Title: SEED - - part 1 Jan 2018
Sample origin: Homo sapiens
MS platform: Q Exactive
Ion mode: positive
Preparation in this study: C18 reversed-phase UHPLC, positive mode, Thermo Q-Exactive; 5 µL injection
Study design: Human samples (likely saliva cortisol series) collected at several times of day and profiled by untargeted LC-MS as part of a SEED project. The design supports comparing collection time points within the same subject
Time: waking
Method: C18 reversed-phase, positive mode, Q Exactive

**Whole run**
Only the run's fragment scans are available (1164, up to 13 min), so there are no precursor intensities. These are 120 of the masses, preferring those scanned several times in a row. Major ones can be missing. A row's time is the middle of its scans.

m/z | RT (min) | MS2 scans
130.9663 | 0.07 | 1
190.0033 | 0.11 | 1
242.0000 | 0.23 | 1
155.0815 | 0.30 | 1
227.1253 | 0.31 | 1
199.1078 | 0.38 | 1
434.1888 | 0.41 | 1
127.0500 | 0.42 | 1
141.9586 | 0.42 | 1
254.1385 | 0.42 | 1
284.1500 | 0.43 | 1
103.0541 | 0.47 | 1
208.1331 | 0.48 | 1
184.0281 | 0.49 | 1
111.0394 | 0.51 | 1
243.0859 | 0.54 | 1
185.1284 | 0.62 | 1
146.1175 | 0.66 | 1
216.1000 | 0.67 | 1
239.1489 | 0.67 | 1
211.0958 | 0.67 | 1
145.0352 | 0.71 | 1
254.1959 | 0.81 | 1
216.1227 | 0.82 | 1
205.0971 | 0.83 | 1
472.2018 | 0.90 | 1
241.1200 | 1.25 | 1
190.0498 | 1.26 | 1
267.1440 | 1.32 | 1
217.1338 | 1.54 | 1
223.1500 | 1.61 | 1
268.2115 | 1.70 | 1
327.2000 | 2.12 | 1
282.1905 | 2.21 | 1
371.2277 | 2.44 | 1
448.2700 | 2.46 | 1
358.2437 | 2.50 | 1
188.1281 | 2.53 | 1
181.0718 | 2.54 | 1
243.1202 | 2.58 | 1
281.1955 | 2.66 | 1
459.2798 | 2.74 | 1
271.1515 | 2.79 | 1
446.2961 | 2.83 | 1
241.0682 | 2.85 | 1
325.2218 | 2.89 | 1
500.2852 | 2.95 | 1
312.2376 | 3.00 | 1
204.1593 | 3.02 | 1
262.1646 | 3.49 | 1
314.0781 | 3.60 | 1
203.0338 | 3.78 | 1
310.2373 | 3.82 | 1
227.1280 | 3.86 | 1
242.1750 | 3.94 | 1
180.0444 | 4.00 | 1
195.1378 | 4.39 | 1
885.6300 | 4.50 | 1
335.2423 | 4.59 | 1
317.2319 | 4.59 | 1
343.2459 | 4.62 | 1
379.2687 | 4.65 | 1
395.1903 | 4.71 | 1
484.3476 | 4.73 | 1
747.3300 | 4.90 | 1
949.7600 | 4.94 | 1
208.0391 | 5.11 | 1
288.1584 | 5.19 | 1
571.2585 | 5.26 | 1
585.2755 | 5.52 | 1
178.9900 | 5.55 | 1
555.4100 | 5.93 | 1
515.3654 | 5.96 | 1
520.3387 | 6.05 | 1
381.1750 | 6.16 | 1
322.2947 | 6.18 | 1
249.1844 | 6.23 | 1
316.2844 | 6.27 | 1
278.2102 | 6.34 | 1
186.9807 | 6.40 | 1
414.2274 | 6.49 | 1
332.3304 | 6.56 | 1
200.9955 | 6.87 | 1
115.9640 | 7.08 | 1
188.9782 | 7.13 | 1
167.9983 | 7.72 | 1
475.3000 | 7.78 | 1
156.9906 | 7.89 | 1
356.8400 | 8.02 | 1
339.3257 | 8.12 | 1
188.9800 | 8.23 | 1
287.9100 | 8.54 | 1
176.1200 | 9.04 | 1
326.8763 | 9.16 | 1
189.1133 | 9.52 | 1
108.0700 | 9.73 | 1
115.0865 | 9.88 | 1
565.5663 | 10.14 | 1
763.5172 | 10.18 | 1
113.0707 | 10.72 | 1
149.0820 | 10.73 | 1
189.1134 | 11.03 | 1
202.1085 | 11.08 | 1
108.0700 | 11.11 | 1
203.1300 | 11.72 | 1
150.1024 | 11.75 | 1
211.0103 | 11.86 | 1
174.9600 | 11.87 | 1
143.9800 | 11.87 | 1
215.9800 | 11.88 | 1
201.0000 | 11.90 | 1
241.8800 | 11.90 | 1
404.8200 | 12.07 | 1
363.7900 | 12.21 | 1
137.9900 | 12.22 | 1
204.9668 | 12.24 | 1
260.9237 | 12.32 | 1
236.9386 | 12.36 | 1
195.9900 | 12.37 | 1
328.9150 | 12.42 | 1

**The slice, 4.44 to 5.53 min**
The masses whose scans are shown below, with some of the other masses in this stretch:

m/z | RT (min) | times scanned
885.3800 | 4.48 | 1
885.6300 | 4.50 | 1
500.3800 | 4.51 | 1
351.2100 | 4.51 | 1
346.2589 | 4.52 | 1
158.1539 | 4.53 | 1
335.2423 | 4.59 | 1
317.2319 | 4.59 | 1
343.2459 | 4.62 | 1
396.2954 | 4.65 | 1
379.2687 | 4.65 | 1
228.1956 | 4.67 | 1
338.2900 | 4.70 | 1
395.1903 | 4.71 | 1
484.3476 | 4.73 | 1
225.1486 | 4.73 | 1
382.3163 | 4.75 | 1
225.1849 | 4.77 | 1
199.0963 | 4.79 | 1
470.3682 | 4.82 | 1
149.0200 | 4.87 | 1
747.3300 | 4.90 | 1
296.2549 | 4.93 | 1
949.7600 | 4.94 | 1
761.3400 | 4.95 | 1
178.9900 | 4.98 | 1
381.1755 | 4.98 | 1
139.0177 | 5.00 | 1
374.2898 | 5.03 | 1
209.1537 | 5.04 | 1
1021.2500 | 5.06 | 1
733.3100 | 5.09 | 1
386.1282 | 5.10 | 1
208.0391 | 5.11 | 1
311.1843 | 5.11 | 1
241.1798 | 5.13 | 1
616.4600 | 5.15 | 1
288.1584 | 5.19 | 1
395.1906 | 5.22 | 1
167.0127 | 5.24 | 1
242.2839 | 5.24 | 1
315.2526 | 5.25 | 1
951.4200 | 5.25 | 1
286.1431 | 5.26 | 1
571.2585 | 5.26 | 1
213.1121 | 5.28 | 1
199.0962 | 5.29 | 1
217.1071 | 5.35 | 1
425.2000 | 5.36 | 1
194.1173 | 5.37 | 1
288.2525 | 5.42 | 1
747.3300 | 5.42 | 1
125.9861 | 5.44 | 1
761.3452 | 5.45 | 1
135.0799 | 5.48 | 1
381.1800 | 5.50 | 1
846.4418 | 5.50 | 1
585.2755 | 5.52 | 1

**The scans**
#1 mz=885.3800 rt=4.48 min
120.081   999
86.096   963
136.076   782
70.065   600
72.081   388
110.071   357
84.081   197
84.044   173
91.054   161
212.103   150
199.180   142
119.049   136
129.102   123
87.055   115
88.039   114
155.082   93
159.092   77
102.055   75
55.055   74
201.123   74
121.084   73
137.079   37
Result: Small ions: 159.092 C10H11N2+, 155.082 C7H11N2O2+, 136.076 C8H10NO+, 129.102 C6H13N2O+, 120.081 C8H10N+, 110.071 C5H8N3+, 102.055 C4H8NO2+, 91.054 C7H7+, 88.039 C3H6NO2+, 87.055 C3H7N2O+, 86.096 C5H12N+, 84.081 C5H10N+, 84.044 C4H6NO+, 72.081 C4H10N+, 70.065 C4H8N+, 55.055 C4H7+. Commonly read as 136.076 (tyrosine immonium), 120.081 (phenylalanine immonium), 110.071 (histidine immonium), though other structures fit.

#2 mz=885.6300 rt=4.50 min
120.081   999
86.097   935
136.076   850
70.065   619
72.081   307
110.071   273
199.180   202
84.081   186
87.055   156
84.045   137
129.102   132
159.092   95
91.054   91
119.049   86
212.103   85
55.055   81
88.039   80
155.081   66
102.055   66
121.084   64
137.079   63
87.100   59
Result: Small ions: 159.092 C10H11N2+, 155.081 C7H11N2O2+, 136.076 C8H10NO+, 129.102 C6H13N2O+, 120.081 C8H10N+, 110.071 C5H8N3+, 102.055 C4H8NO2+, 91.054 C7H7+, 88.039 C3H6NO2+, 87.055 C3H7N2O+, 86.097 C5H12N+, 84.081 C5H10N+, 84.045 C4H6NO+, 72.081 C4H10N+, 70.065 C4H8N+, 55.055 C4H7+. Commonly read as 136.076 (tyrosine immonium), 120.081 (phenylalanine immonium), 110.071 (histidine immonium), though other structures fit.

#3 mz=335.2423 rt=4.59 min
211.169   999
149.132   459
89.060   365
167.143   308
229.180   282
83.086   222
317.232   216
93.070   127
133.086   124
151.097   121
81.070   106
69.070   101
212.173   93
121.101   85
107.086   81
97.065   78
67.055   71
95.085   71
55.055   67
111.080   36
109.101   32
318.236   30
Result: Best ion formula, uncertain: C17H35O6+. Another ion of the same compound would help confirm this. Confidence 0.82.
Peaks:
55.055 = C4H7+
67.055 = C5H7+
69.070 = C5H9+
81.070 = C6H9+
83.086 = C6H11+
89.060 = C4H9O2+
93.070 = C7H9+
95.085 = C7H11+
97.065 = C6H9O+
107.086 = C8H11+
121.101 = C9H13+
133.086 = C6H13O3+
149.132 = C11H17+
151.097 = C6H15O4+
167.143 = C11H19O+
229.180 = C13H25O3+
317.232 = C17H33O5+

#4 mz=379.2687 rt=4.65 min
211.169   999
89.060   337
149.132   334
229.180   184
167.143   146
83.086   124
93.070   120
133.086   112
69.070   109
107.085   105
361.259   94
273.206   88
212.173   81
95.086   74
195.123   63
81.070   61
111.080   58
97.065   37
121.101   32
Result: The ion is C19H39O7+. Another ion of the same compound would help confirm this. Confidence 0.96.
Peaks:
69.070 = C5H9+
81.070 = C6H9+
83.086 = C6H11+
89.060 = C4H9O2+
93.070 = C7H9+
95.086 = C7H11+
107.085 = C8H11+
111.080 = C7H11O+
133.086 = C6H13O3+
149.132 = C11H17+
167.143 = C11H19O+
195.123 = C8H19O5+
229.180 = C13H25O3+
273.206 = C15H29O4+
361.259 = C19H37O6+

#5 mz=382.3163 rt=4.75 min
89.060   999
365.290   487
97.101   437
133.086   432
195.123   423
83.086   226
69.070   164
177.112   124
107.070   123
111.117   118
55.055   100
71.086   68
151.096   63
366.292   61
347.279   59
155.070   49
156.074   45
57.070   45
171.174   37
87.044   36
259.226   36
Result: Ion C19H44NO6+, likely [M+NH4]+ of C19H40O6; structure open. Confidence 0.96.
Possible structures for C19H40O6 [M+NH4]+ (probability):
CCCCCCCCCC(O)COCCOCCOCCOCCO: 0.14
OCCCCCCCCCCCOCCOCCOCCOCCO (in silico): 0.04
something else: 0.82
Peaks:
55.055 = C4H7+
57.070 = C4H9+
69.070 = C5H9+
71.086 = C5H11+
83.086 = C6H11+
89.060 = C4H9O2+
97.101 = C7H13+
107.070 = C4H11O3+
111.117 = C8H15+
133.086 = C6H13O3+
151.096 = C6H15O4+
155.070 = C8H11O3+
177.112 = C8H17O4+
195.123 = C8H19O5+
347.279 = C19H39O5+
365.290 = C19H41O6+

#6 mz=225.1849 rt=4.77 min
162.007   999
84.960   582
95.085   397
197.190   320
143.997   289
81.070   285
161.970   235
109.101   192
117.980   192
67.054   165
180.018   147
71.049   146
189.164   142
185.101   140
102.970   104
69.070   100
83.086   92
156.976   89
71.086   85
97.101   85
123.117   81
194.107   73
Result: The ion is C14H25O2+. Some main peaks are unassigned, so the spectrum may be mixed.

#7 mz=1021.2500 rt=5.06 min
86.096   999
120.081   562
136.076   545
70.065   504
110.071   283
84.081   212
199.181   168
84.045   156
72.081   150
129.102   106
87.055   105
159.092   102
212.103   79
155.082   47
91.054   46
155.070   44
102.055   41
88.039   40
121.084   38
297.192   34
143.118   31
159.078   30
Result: Small ions: 159.092 C10H11N2+, 136.076 C8H10NO+, 129.102 C6H13N2O+, 120.081 C8H10N+, 110.071 C5H8N3+, 87.055 C3H7N2O+, 86.096 C5H12N+, 84.081 C5H10N+, 84.045 C4H6NO+, 72.081 C4H10N+, 70.065 C4H8N+. Commonly read as 136.076 (tyrosine immonium), 120.081 (phenylalanine immonium), 110.071 (histidine immonium), though other structures fit.

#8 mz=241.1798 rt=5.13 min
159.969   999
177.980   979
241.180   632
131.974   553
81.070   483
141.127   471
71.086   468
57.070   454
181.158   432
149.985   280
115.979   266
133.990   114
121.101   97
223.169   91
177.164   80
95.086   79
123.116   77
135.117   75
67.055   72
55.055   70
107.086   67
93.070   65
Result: Best ion formula, uncertain: C14H25O3+. Some main peaks are unassigned, so the spectrum may be mixed.

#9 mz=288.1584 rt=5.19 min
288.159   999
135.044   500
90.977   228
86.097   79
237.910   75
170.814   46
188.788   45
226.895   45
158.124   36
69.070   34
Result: [M+H]+ of C17H21NO3; best candidate, uncertain: Piperanine, O=C(C=CCCc1ccc2c(c1)OCO2)N1CCCCC1. A better scan would help confirm this. Confidence 0.62.
Possible structures for C17H21NO3 [M+H]+ (probability):
Piperanine, O=C(C=CCCc1ccc2c(c1)OCO2)N1CCCCC1: 0.62
something else: 0.38
Peaks:
69.070 = C5H9+
86.097 = C5H12N+
135.044 = C8H7O2+
288.159 = precursor

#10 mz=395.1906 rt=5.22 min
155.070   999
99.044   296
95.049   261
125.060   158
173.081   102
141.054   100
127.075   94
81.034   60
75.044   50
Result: Ion C17H31O10+, likely [M+H]+ of C17H30O10; structure open. Confidence 0.80.
Possible structures for C17H30O10 [M+H]+ (probability):
COCC1OC(OC2C3COC(O3)C(OC)C2OC)C(OC)C(OC)C1O (in silico): 0.10
COCC1OC(OC2C3COC(O3)C(O)C2OC)C(OC)C(OC)C1OC (in silico): 0.03
COCC1OC(OC2C=C(OC)C(O)OC2CO)C(OC)C(OC)C1OC: 0.03
COCC1OC(OC2C3COC(O3)C(OC)C2OC)C(O)C(OC)C1OC (in silico): 0.03
something else: 0.81
Peaks:
75.044 = C3H7O2+
81.034 = C5H5O+
95.049 = C6H7O+
99.044 = C5H7O2+
125.060 = C7H9O2+
127.075 = C7H11O2+
141.054 = C7H9O3+
155.070 = C8H11O3+
173.081 = C8H13O4+

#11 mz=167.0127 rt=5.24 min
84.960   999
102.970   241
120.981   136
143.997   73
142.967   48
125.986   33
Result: Reads as inorganic or metal-containing ion. Confidence 0.80.

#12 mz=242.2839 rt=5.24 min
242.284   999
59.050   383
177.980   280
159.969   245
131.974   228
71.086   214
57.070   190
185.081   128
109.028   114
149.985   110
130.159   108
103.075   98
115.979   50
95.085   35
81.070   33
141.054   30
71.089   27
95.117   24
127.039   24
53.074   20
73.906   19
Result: The ion is C16H36N+.

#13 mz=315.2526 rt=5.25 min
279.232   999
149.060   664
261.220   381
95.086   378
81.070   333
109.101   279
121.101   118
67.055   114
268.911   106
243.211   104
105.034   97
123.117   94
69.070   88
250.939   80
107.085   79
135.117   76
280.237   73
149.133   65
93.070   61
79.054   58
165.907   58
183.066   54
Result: A weak lead: FA 18:1;O2, C18H34O4, [M+H]+. Confidence 0.68.
Peaks:
67.055 = C5H7+
69.070 = C5H9+
79.054 = C6H7+
81.070 = C6H9+
93.070 = C7H9+
95.086 = C7H11+
105.034 = C7H5O+
107.085 = C8H11+
109.101 = C8H13+
121.101 = C9H13+
123.117 = C9H15+
135.117 = C10H15+
149.133 = C11H17+
243.211 = C18H27+
261.220 = C18H29O+
279.232 = C18H31O2+

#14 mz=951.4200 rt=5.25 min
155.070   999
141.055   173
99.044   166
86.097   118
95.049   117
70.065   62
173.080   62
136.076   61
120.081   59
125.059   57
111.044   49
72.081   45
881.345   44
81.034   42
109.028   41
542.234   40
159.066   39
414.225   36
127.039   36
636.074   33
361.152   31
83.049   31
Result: Small ions: 155.070 C8H11O3+, 141.055 C7H9O3+, 136.076 C8H10NO+, 125.059 C7H9O2+, 120.081 C8H10N+, 99.044 C5H7O2+, 95.049 C6H7O+, 86.097 C5H12N+, 70.065 C4H8N+.

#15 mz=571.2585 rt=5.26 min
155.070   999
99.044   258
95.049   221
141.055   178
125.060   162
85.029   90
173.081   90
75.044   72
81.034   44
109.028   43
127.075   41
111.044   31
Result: Best ion formula, uncertain: C24H43O15+. Confidence 0.82.
Peaks:
75.044 = C3H7O2+
81.034 = C5H5O+
85.029 = C4H5O2+
95.049 = C6H7O+
99.044 = C5H7O2+
109.028 = C6H5O2+
125.060 = C7H9O2+
127.075 = C7H11O2+
141.055 = C7H9O3+
155.070 = C8H11O3+
173.081 = C8H13O4+

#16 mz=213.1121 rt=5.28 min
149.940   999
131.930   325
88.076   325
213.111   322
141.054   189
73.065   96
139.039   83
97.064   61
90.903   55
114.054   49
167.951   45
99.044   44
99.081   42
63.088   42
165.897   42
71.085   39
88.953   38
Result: The ion is C11H17O4+. A better scan would help confirm this. Some main peaks are unassigned, so the spectrum may be mixed.

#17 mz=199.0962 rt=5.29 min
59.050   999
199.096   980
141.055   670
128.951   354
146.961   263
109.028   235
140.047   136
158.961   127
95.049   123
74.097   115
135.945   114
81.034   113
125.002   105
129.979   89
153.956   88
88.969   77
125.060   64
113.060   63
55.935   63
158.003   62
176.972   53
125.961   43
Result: Ion C10H15O4+, likely [M+H]+ of C10H14O4; structure open. A better scan would help confirm this. Confidence 0.74.
Peaks:
59.050 = C3H7O+
81.034 = C5H5O+
95.049 = C6H7O+
109.028 = C6H5O2+
113.060 = C6H9O2+
125.060 = C7H9O2+
140.047 = C7H8O3+•
141.055 = C7H9O3+
199.096 = precursor

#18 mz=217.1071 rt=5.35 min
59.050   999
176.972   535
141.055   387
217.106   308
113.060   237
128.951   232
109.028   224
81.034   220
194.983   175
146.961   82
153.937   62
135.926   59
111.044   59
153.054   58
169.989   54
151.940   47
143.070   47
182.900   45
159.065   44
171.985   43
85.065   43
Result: Best ion formula, uncertain: C10H17O5+. Confidence 0.64.
Possible structures for C10H16O5 [M+H]+ (probability):
COC1OC2(CC2O)C2OC(C)(C)OC12: 0.25
COC1C(C2CO2)OC2OC(C)(C)OC21: 0.06
something else: 0.69
Peaks:
59.050 = C3H7O+
81.034 = C5H5O+
85.065 = C5H9O+
109.028 = C6H5O2+
111.044 = C6H7O2+
113.060 = C6H9O2+
141.055 = C7H9O3+
143.070 = C7H11O3+
153.054 = C8H9O3+
159.065 = C7H11O4+
217.106 = precursor

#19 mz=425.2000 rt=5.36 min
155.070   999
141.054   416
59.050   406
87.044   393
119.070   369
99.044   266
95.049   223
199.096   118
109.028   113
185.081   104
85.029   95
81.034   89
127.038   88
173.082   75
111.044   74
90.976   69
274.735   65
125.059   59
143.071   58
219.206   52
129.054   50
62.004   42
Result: Best ion formula, uncertain: C18H33O11+. Confidence 0.71.
Peaks:
59.050 = C3H7O+
81.034 = C5H5O+
85.029 = C4H5O2+
87.044 = C4H7O2+
95.049 = C6H7O+
99.044 = C5H7O2+
109.028 = C6H5O2+
111.044 = C6H7O2+
119.070 = C5H11O3+
125.059 = C7H9O2+
127.038 = C6H7O3+
129.054 = C6H9O3+
141.054 = C7H9O3+
143.071 = C7H11O3+
155.070 = C8H11O3+
173.082 = C8H13O4+
185.081 = C9H13O4+
199.096 = C10H15O4+

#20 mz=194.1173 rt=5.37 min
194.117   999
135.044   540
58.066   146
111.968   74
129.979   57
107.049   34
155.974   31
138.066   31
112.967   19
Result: The ion is C11H16NO2+. A better scan would help confirm this. Confidence 0.95.
Peaks:
58.066 = C3H8N+
107.049 = C7H7O+
135.044 = C8H7O2+
194.117 = precursor

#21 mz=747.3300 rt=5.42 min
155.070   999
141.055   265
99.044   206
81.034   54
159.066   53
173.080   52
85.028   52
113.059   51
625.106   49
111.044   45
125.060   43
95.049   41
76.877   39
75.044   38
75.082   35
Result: Formula candidates: C49H47O7+, score 0.15. Small ions: 159.066 C7H11O4+, 155.070 C8H11O3+, 141.055 C7H9O3+, 113.059 C6H9O2+, 99.044 C5H7O2+, 85.028 C4H5O2+, 81.034 C5H5O+.

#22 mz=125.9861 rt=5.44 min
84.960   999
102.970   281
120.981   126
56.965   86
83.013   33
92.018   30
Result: Likely calcium adduct ion: CaC3H4NO2+. Confidence 0.65.

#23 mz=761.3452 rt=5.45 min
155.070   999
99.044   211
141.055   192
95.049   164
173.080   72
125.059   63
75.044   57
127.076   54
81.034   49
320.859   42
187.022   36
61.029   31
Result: Small ions: 155.070 C8H11O3+, 141.055 C7H9O3+, 127.076 C7H11O2+, 125.059 C7H9O2+, 99.044 C5H7O2+, 95.049 C6H7O+, 75.044 C3H7O2+.

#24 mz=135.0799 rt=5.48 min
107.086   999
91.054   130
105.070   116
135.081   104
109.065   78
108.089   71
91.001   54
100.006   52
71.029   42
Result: Ion C9H11O+, likely [M+H]+ of C9H10O; structure open. Confidence 0.88. Class: Benzene and substituted derivatives.
Possible structures for C9H10O [M+H]+ (probability):
3,4-Dimethylbenzaldehyde, Cc1ccc(C=O)cc1C: 0.15
2,4-Dimethylbenzaldehyde, Cc1ccc(C=O)c(C)c1: 0.07
3,5-Dimethylbenzaldehyde, Cc1cc(C)cc(C=O)c1: 0.04
something else: 0.74
Peaks:
91.054 = C7H7+
105.070 = C8H9+
107.086 = C8H11+
109.065 = C7H9O+
135.081 = precursor

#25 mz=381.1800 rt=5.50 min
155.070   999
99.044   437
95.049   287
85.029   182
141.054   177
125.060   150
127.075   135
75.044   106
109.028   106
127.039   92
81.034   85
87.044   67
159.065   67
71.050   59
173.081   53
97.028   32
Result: Formula candidates: C22H25N2O4+, score 0.24; C18H31NaO5P+, score 0.10; C14H29N4O6S+, score 0.09. Small ions: 173.081 C8H13O4+, 155.070 C8H11O3+, 141.054 C7H9O3+, 127.075 C7H11O2+, 127.039 C6H7O3+, 125.060 C7H9O2+, 109.028 C6H5O2+, 99.044 C5H7O2+, 95.049 C6H7O+, 87.044 C4H7O2+, 85.029 C4H5O2+, 81.034 C5H5O+, 75.044 C3H7O2+, 71.050 C4H7O+.

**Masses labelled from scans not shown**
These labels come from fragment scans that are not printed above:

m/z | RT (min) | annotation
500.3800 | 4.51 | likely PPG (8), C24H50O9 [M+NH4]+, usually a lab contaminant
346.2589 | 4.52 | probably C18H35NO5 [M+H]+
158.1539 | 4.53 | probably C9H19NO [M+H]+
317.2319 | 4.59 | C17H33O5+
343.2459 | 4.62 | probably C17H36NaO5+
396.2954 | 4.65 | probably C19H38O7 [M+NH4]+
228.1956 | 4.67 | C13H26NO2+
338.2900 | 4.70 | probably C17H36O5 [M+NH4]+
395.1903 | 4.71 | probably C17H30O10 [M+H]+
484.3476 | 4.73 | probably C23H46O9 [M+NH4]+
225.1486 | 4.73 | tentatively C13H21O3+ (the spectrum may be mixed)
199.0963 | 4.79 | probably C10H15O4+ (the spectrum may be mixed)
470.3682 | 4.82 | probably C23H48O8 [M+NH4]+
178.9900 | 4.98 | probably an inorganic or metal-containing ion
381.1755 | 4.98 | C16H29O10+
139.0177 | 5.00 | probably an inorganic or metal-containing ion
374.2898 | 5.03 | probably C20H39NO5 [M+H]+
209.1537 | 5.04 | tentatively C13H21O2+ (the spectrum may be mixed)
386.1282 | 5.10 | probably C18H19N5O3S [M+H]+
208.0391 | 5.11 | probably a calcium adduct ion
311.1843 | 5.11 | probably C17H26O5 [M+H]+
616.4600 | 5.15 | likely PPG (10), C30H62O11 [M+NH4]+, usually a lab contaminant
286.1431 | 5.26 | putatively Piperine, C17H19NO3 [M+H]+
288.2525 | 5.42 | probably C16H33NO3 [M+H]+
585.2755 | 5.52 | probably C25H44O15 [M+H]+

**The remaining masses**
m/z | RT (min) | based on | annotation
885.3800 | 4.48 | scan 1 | no label
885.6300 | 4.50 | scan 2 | no label
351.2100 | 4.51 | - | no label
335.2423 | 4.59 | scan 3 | tentatively C17H35O6+
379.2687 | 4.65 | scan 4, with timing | probably [M+H]+ of the molecule that gives 396.2954 (C19H38O7)
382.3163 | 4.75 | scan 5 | probably C19H40O6 [M+NH4]+
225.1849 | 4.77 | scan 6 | probably C14H25O2+ (the spectrum may be mixed)
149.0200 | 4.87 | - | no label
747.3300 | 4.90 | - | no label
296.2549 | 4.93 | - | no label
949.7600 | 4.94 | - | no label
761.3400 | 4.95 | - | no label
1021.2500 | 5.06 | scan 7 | no label
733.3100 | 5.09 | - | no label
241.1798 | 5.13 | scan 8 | tentatively C14H25O3+ (the spectrum may be mixed)
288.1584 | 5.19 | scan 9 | tentatively Piperanine, C17H21NO3 [M+H]+
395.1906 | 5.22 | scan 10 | probably C17H30O10 [M+H]+
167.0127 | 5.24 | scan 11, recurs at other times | probably an inorganic or metal-containing ion (perhaps background, or a peak's tail)
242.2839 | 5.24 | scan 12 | probably C16H36N+
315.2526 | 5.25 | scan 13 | tentatively FA 18:1;O2, C18H34O4 [M+H]+
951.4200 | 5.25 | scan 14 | no label
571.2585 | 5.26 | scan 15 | tentatively C24H43O15+
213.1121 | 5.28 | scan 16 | probably C11H17O4+ (the spectrum may be mixed)
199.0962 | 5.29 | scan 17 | probably C10H14O4 [M+H]+
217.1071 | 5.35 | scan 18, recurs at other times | tentatively C10H17O5+ (perhaps background, or a peak's tail)
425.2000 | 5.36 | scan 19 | tentatively C18H33O11+
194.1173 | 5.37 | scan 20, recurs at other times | probably C11H16NO2+ (perhaps background, or a peak's tail)
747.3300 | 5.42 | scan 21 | no label
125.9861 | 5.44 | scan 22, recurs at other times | probably a calcium adduct ion (perhaps background, or a peak's tail)
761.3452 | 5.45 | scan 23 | no label
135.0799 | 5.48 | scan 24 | probably C9H10O [M+H]+
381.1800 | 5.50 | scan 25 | no label
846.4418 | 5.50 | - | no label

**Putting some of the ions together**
- At 4.65 min, 2 masses probably come from one molecule, C19H38O7: 396.2954 [M+NH4]+ and 379.2687 [M+H]+.